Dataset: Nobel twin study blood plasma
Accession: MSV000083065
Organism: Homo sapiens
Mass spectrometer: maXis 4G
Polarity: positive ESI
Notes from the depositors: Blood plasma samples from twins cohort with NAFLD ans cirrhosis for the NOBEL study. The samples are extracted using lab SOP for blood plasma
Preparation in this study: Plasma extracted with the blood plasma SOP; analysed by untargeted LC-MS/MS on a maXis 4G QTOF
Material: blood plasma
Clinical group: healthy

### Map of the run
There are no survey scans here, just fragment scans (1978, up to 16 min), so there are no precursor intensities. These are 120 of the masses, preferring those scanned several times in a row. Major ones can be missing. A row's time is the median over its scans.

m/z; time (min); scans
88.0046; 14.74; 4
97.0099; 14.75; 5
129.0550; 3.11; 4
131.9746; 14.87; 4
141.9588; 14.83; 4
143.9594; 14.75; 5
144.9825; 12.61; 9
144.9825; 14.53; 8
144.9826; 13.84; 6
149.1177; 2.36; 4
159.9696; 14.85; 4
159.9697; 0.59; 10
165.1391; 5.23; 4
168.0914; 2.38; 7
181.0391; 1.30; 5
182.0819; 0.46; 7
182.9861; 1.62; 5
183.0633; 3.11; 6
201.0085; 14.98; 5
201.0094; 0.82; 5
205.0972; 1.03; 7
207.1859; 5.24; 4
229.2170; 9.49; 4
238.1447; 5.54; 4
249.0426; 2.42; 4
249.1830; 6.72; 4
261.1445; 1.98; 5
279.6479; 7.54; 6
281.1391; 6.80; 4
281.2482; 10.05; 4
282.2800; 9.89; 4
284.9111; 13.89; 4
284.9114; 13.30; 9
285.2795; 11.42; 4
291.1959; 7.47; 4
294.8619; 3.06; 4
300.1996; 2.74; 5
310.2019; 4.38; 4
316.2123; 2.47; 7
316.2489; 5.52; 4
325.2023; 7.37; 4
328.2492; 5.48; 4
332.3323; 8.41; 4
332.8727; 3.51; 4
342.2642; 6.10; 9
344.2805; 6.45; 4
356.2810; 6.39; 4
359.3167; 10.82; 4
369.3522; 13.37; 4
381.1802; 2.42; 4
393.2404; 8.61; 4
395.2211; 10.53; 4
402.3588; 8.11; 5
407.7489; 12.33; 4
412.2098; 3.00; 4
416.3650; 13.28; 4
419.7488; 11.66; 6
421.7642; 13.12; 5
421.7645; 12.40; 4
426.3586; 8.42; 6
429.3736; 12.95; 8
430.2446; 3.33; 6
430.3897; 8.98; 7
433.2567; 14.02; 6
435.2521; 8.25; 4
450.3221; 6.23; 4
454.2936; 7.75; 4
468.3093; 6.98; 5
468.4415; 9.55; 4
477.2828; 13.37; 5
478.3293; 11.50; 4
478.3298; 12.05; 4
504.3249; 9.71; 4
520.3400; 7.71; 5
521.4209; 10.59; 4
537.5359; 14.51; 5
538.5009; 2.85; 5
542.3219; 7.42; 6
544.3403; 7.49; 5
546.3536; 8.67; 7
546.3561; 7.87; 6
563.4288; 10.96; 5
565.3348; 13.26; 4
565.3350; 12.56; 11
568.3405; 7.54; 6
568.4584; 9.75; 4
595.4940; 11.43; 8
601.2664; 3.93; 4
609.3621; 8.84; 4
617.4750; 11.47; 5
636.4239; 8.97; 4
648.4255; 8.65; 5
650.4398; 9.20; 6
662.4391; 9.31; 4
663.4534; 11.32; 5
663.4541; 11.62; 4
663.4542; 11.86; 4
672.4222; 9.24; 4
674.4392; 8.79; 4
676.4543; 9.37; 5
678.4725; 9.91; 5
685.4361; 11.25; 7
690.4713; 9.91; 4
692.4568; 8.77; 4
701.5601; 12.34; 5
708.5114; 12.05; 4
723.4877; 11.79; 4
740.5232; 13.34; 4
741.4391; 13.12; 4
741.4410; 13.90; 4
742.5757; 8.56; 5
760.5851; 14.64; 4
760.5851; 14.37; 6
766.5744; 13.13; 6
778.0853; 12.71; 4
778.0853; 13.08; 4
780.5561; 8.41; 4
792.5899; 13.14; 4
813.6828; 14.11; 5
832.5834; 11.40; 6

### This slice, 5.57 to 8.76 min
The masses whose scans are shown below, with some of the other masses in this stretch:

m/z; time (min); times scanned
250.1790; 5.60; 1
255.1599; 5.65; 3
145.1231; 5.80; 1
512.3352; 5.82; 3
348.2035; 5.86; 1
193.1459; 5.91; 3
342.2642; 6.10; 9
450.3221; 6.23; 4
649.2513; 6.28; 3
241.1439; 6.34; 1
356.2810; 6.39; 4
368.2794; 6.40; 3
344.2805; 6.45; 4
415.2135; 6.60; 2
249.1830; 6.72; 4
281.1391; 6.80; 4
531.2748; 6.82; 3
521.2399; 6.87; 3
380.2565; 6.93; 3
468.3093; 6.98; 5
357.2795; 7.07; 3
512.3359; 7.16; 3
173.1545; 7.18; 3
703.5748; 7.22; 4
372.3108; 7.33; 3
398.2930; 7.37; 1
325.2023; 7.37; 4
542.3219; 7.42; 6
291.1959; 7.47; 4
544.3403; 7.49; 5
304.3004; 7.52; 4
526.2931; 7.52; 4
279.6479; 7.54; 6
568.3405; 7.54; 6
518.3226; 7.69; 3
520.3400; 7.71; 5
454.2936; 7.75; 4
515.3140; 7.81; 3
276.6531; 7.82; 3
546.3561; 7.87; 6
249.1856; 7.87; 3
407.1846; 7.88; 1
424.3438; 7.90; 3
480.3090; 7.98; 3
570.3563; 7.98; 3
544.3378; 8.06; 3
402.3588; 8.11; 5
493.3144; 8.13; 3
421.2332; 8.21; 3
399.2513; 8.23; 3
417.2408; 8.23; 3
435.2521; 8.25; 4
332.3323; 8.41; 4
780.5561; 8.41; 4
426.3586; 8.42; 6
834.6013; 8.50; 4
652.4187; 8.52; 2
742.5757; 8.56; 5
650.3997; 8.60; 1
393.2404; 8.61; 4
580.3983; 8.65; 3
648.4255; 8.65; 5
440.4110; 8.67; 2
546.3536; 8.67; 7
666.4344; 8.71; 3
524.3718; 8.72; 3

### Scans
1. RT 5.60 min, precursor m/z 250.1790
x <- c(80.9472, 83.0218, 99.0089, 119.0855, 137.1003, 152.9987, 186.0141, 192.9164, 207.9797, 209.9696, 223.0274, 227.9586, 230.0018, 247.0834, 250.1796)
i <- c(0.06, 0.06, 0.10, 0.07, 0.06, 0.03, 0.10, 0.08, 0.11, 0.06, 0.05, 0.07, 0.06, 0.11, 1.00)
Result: Ion formula probably C13H25NNaO2+. Another ion of the same compound would help confirm this.

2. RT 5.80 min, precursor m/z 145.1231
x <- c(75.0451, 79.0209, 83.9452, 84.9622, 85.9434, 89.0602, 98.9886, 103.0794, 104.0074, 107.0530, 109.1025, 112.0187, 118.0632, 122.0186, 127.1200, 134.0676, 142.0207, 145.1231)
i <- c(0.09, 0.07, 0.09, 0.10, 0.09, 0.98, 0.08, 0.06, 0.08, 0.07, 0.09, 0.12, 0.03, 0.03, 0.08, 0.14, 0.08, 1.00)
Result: Likely formula C8H16O2 ([M+H]+, ion C8H17O2+). Confidence 0.76.
Candidates for C8H16O2 [M+H]+, with the chance of each: octanoate, CCCCCCCC(=O)O (36%) | Methyl heptanoate, CCCCCCC(=O)OC (8%) | not listed (56%)
Assigned peaks: m/z 145.1231 C8H17O2+ precursor | m/z 109.1025 C8H13+ loss of 2 H2O | m/z 75.0451 C3H7O2+ loss of C5H10

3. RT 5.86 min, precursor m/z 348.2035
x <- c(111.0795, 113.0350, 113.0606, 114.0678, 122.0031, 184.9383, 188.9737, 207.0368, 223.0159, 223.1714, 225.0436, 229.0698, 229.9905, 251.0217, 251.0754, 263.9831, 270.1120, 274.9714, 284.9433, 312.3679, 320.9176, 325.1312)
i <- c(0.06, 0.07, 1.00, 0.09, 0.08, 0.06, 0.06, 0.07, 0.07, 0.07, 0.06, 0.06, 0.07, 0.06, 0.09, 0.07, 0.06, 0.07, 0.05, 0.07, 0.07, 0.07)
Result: Ion formula probably C16H30NO7+. This scan alone may not settle the call. Confidence 0.83.
Assigned peaks: m/z 223.1714 C14H23O2+ | m/z 113.0606 C6H9O2+

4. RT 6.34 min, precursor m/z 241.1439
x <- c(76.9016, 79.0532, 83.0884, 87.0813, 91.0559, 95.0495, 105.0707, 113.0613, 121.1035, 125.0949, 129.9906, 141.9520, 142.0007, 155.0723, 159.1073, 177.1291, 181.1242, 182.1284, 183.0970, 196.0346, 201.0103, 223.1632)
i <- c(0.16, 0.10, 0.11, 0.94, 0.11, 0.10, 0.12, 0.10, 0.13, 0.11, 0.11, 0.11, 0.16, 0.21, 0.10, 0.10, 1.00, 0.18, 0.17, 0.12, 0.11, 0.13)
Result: Losses from the precursor: C2H4O2 to 181.1242, CH2O2 + H2O to 177.1291. Low-mass fragments fit 105.0707 C8H9+, 87.0813 C5H11O+.

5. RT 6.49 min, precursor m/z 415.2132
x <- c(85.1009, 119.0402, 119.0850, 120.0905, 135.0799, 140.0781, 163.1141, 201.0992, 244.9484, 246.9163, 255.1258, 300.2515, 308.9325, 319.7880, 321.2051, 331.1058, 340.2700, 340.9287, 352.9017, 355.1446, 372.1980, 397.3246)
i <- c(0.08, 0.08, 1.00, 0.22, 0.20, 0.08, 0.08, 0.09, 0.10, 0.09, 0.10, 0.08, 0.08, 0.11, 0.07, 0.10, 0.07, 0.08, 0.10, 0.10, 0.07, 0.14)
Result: Ion formula probably C24H31O6+. Confidence 0.82.
Assigned peaks: m/z 135.0799 C9H11O+ | m/z 119.0850 C9H11+ | m/z 85.1009 C6H13+

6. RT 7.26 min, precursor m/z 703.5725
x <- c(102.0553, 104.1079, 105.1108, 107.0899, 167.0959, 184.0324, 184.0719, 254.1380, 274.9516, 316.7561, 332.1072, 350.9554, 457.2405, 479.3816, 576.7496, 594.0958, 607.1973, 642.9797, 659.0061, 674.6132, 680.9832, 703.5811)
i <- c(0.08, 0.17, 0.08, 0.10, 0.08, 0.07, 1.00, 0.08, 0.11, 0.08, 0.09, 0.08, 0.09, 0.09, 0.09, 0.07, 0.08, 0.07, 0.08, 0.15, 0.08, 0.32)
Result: Ion formula probably C39H80N2O6P+.

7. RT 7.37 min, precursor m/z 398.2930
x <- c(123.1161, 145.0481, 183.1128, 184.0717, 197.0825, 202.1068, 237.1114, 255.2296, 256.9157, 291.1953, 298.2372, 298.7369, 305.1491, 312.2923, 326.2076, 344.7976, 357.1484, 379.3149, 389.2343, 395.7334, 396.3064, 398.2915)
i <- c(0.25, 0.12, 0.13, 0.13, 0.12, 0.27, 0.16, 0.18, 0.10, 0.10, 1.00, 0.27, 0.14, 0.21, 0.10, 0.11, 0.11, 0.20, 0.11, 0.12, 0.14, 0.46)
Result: Losses from the precursor: C3H2O3 to 312.2923.

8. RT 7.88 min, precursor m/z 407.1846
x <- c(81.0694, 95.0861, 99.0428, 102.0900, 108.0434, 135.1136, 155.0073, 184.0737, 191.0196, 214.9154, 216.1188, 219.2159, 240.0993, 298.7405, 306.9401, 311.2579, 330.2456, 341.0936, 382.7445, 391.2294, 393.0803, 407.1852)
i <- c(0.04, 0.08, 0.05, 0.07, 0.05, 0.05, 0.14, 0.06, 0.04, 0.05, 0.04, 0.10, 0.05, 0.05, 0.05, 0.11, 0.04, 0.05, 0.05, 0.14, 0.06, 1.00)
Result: Low-mass fragments fit 95.0861 C7H11+, 81.0694 C6H9+.

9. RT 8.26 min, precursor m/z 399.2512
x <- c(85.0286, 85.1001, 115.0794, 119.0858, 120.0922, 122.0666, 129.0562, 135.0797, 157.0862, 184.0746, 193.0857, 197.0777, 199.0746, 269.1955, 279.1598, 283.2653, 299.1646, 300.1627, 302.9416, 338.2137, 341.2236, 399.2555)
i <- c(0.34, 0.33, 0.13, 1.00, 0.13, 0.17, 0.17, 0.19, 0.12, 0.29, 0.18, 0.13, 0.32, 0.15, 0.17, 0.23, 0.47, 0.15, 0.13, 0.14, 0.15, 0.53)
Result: Low-mass fragments fit 119.0858 C9H11+, 85.0286 C4H5O2+.

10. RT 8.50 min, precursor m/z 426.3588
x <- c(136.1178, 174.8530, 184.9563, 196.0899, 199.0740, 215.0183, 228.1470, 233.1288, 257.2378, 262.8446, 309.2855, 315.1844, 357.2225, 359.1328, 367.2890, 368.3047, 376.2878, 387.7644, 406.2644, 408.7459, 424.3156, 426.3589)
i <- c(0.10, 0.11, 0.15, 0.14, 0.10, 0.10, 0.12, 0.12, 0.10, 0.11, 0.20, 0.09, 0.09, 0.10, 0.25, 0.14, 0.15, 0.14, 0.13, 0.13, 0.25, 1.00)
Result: Ion formula probably C25H48NO4+. This scan alone may not settle the call. Much of the strong signal is not assigned to this ion.

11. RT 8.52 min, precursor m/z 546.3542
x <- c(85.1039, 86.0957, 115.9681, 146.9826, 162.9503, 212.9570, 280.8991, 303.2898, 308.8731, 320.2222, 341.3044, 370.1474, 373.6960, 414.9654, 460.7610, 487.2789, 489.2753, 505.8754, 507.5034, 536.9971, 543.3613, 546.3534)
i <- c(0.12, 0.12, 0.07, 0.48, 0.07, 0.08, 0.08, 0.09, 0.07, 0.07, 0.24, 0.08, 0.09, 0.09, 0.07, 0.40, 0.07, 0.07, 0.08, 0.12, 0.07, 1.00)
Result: A weak lead: LPC 18:0 or its isomer PC O-18:0, C26H54NO7P, [M+Na]+.

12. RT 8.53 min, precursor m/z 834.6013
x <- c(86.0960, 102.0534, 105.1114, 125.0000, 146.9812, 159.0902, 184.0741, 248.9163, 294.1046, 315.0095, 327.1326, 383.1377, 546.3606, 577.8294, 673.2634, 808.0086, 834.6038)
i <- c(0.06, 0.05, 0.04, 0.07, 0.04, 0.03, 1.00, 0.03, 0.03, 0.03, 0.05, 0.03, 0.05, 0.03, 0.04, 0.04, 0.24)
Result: Likely formula C48H84NO8P ([M+H]+, ion C48H85NO8P+). Confidence 0.98. Class: Glycerophospholipids.
Assigned peaks: m/z 834.6038 C48H85NO8P+ precursor | m/z 546.3606 C28H53NO7P+ | m/z 184.0741 C5H15NO4P+ | m/z 125.0000 C2H6O4P+ | m/z 86.0960 C5H12N+

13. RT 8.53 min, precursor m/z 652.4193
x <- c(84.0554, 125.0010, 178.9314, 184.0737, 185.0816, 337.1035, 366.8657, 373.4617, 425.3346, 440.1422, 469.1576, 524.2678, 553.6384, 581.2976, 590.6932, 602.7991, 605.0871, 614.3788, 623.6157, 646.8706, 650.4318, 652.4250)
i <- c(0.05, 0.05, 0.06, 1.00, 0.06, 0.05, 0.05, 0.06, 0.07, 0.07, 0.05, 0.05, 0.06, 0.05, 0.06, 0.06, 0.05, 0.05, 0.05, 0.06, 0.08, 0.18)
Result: Likely formula C32H62NO10P ([M+H]+, ion C32H63NO10P+). Confidence 0.75. Class: Glycerophospholipids.
Assigned peaks: m/z 652.4250 C32H63NO10P+ precursor | m/z 185.0816 C9H13O4+ | m/z 184.0737 C5H15NO4P+ | m/z 125.0010 C2H6O4P+

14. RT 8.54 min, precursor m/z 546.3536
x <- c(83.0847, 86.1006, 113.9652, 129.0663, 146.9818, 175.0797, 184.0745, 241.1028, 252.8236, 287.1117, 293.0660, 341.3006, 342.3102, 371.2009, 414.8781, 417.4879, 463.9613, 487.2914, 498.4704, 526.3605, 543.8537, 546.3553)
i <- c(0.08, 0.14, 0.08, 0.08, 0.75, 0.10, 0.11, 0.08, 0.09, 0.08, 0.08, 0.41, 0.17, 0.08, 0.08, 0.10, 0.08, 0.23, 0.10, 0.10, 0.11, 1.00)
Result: A weak lead: LPC 18:0 or its isomer PC O-18:0, C26H54NO7P, [M+Na]+.

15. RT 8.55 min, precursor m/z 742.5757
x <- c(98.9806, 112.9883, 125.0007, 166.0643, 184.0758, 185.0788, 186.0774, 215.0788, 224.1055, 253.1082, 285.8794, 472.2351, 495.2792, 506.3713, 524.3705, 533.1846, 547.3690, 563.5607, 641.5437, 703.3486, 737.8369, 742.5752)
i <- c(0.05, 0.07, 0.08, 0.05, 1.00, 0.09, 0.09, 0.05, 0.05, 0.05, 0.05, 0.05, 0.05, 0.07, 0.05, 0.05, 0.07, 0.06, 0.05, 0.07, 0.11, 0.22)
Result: Probably PC O-34:3, C42H80NO7P, as [M+H]+. Confidence 0.75.
Assigned peaks: m/z 742.5752 C42H81NO7P+ precursor | m/z 524.3705 C26H55NO7P+ | m/z 224.1055 C8H19NO4P+ | m/z 184.0758 C12H10NO+ | m/z 166.0643 C5H13NO3P+ | m/z 125.0007 C2H6O4P+ | m/z 112.9883 C4HO4+

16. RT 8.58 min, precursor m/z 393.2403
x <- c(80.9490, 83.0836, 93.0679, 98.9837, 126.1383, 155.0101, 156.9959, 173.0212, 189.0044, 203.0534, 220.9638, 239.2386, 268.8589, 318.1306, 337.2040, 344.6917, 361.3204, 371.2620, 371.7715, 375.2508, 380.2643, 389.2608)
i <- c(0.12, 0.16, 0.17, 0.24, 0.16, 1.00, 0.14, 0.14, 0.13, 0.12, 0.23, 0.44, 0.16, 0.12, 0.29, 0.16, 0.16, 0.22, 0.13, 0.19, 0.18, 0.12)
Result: Ion formula probably C19H38O6P+. Much of the strong signal is not assigned to this ion.

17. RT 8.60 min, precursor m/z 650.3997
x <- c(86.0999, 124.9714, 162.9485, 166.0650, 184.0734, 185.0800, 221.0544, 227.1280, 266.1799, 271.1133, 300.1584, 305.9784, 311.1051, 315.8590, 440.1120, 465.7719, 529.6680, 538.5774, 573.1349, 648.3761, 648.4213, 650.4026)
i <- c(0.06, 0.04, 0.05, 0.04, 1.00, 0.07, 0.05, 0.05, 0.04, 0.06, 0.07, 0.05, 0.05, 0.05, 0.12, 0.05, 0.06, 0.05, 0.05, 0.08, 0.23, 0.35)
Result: Ion formula probably C32H61NO10P+. This scan alone may not settle the call. Confidence 0.73.
Assigned peaks: m/z 650.4026 C32H61NO10P+ precursor | m/z 311.1051 C15H20O5P+ | m/z 300.1584 C11H27NO6P+ | m/z 271.1133 C20H15O+ | m/z 227.1280 C12H19O4+ | m/z 184.0734 C5H15NO4P+ | m/z 166.0650 C12H8N+

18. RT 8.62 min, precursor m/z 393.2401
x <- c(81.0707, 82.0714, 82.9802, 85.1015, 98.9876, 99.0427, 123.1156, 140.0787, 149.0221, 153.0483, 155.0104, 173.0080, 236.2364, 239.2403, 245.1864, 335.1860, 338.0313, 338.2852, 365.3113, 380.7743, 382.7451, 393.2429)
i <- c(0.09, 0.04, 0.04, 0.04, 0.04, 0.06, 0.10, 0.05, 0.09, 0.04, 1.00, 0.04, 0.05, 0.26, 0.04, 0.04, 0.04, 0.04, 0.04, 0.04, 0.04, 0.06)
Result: Ion formula probably C19H38O6P+. This scan alone may not settle the call. Confidence 0.83.
Assigned peaks: m/z 393.2429 C19H38O6P+ precursor | m/z 155.0104 C3H8O5P+ | m/z 85.1015 C6H13+ | m/z 81.0707 C6H9+

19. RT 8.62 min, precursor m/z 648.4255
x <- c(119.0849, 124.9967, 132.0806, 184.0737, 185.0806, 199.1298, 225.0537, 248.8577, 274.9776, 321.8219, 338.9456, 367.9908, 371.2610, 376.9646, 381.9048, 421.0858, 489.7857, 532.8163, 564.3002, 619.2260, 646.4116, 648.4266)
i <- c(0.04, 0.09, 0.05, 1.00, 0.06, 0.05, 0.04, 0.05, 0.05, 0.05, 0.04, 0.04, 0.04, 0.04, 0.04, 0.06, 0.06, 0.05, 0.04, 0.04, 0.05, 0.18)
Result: Ion formula probably C33H63NO9P+. Confidence 0.75. Class: Glycerophospholipids.
Assigned peaks: m/z 648.4266 C33H63NO9P+ precursor | m/z 225.0537 C7H14O6P+ | m/z 185.0806 C9H13O4+ | m/z 184.0737 C5H15NO4P+ | m/z 132.0806 C9H10N+ | m/z 119.0849 C9H11+

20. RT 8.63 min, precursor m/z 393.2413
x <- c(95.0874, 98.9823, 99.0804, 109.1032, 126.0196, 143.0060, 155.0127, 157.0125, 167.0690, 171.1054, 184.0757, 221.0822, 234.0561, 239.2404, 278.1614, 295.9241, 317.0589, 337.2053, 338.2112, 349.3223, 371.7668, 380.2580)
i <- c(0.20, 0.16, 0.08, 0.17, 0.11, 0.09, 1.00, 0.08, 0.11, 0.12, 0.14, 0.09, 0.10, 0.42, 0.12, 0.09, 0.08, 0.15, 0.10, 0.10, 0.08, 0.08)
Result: Ion formula probably C19H38O6P+.

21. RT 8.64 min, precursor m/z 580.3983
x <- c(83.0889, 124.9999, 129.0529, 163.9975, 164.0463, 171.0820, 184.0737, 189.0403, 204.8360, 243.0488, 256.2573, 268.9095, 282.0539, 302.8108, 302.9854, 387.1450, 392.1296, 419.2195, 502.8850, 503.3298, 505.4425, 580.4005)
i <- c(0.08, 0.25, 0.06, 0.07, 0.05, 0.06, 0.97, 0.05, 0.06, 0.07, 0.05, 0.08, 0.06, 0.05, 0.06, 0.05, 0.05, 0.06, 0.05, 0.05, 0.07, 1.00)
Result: A weak lead: PC 21:0, C29H58NO8P, [M+H]+. Confidence 0.58.
Assigned peaks: m/z 580.4005 C29H59NO8P+ precursor | m/z 184.0737 C5H15NO4P+ | m/z 171.0820 C12H11O+ | m/z 124.9999 C2H6O4P+

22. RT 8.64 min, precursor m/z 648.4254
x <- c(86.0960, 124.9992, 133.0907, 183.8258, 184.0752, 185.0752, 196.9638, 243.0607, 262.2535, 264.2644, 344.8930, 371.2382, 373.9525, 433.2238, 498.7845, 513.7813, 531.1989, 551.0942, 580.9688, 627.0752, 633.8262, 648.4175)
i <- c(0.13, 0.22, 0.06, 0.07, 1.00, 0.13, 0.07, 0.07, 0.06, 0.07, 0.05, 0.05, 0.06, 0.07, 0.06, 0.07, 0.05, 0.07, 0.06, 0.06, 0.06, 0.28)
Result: Ion formula probably C33H63NO9P+. Confidence 0.55. Class: Glycerophospholipids.
Assigned peaks: m/z 371.2382 C20H36O4P+ | m/z 262.2535 C18H32N+ | m/z 184.0752 C12H10NO+ | m/z 124.9992 C2H6O4P+ | m/z 86.0960 C5H12N+

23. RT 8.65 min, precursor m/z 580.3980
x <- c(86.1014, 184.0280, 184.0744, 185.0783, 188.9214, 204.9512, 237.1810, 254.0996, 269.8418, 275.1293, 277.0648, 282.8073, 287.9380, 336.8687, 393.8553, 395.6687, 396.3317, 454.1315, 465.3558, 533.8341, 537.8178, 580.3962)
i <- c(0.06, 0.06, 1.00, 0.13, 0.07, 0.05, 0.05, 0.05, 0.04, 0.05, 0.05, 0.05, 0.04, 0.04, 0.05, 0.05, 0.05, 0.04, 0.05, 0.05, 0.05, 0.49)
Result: Likely formula C29H58NO8P ([M+H]+, ion C29H59NO8P+). Confidence 0.86. Class: Glycerophospholipids.
Assigned peaks: m/z 580.3962 C29H59NO8P+ precursor | m/z 275.1293 C16H19O4+ | m/z 184.0744 C5H15NO4P+

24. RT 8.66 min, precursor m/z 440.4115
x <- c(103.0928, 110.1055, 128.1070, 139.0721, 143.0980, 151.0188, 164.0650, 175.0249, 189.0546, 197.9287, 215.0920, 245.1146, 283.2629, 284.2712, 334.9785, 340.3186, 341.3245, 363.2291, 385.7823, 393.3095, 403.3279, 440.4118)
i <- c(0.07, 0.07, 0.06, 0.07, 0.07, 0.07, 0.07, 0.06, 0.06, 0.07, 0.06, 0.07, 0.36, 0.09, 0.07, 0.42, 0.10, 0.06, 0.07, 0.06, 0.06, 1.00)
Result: Ion formula probably C27H54NO3+. This scan alone may not settle the call.

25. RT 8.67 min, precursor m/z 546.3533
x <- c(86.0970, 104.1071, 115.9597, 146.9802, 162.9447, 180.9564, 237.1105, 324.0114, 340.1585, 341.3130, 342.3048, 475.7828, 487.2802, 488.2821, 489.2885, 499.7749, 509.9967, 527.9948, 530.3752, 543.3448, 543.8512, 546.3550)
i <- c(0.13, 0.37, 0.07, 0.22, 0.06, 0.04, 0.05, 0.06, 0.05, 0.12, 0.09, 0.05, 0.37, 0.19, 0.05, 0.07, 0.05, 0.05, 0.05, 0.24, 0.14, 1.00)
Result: A weak lead: LPC 18:0, C26H54NO7P, [M+Na]+.

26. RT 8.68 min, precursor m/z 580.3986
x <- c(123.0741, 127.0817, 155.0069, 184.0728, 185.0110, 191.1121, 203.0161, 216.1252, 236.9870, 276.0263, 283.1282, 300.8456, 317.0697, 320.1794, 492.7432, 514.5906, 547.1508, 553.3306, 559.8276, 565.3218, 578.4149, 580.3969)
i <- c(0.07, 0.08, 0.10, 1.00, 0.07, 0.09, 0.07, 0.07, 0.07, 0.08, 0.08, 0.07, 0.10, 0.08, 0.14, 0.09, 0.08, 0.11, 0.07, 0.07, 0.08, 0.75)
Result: Likely formula C29H58NO8P ([M+H]+, ion C29H59NO8P+). Confidence 0.71. Class: Glycerophospholipids.
Assigned peaks: m/z 580.3969 C29H59NO8P+ precursor | m/z 184.0728 C5H15NO4P+

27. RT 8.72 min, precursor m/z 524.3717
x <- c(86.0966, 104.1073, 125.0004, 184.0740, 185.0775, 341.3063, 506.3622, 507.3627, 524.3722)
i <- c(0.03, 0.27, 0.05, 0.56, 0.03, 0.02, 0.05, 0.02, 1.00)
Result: Appears at about the same time as scan 11, and together they fit one molecule, C26H54NO7P, as [M+Na]+ there and [M+H]+ here. Lipid: LPC 18:0 (C26H54NO7P, [M+H]+). Branching and the place of the chain on the backbone are not determined.
Assigned peaks: m/z 524.3722 C26H55NO7P+ precursor | m/z 506.3622 C26H53NO6P+ loss of H2O | m/z 341.3063 C21H41O3+ | m/z 184.0740 C5H15NO4P+ | m/z 125.0004 C2H6O4P+ | m/z 104.1073 C5H14NO+ | m/z 86.0966 C5H12N+

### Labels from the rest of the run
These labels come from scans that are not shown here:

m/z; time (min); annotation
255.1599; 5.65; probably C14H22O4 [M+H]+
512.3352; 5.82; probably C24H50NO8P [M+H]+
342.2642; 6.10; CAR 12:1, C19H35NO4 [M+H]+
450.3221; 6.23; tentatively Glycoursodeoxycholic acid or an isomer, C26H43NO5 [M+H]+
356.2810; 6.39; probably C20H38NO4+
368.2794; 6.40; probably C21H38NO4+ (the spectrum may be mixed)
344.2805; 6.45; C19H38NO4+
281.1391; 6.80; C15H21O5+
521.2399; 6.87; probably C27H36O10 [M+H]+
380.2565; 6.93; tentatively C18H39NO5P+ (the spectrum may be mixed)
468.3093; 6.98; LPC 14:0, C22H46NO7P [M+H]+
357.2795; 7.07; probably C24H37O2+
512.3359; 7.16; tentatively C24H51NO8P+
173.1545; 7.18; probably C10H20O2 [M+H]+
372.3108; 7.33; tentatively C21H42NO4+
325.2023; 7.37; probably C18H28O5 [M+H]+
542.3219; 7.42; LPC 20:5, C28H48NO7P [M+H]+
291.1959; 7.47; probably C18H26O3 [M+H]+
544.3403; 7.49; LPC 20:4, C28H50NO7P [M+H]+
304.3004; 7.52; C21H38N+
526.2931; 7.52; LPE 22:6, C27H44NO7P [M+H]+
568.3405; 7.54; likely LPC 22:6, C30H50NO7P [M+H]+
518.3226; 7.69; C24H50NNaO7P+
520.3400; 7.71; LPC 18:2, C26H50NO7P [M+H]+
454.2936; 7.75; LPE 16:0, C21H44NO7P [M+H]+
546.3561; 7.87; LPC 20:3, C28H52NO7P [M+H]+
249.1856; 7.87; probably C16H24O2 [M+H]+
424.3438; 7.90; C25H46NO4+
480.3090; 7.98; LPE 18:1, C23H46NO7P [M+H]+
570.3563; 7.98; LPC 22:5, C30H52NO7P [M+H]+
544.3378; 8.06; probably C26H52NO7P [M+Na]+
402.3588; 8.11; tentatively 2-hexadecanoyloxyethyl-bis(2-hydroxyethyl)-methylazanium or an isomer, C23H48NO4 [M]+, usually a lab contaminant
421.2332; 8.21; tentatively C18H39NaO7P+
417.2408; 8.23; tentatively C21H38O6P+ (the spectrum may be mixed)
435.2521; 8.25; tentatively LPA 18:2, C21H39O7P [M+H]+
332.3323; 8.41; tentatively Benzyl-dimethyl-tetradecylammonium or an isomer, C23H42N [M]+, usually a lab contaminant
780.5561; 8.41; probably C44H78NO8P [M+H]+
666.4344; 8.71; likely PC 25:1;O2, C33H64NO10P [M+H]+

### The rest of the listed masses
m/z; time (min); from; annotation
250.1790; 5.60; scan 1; tentatively C13H25NNaO2+
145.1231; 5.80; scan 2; probably C8H16O2 [M+H]+
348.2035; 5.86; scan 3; tentatively C16H30NO7+
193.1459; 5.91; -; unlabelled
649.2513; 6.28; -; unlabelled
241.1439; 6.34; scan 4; unlabelled
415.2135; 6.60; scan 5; tentatively C24H31O6+
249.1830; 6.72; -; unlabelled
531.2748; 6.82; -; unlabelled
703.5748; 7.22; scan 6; tentatively C39H80N2O6P+
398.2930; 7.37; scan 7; unlabelled
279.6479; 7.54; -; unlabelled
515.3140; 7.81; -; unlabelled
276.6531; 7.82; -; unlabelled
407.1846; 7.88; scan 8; unlabelled
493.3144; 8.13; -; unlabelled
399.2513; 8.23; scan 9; unlabelled
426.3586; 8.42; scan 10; tentatively C25H48NO4+ (the spectrum may be mixed)
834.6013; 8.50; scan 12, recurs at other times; probably C48H84NO8P [M+H]+ (perhaps background, or a peak's tail)
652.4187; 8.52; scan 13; probably C32H62NO10P [M+H]+
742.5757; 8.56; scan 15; likely PC O-34:3, C42H80NO7P [M+H]+
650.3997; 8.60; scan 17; tentatively C32H61NO10P+
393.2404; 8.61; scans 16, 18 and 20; tentatively C19H38O6P+ (the spectrum may be mixed)
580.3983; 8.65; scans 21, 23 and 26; tentatively PC 21:0, C29H58NO8P [M+H]+
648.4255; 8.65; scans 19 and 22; tentatively C33H63NO9P+
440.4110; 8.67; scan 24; tentatively C27H54NO3+
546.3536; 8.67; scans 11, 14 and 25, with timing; probably [M+Na]+ of the molecule that gives 524.3718 (LPC 18:0)
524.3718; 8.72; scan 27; LPC 18:0, C26H54NO7P [M+H]+

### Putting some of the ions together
- At 8.72 min, 2 masses probably come from one molecule, LPC 18:0 (C26H54NO7P): 524.3718 [M+H]+ and 546.3536 [M+Na]+.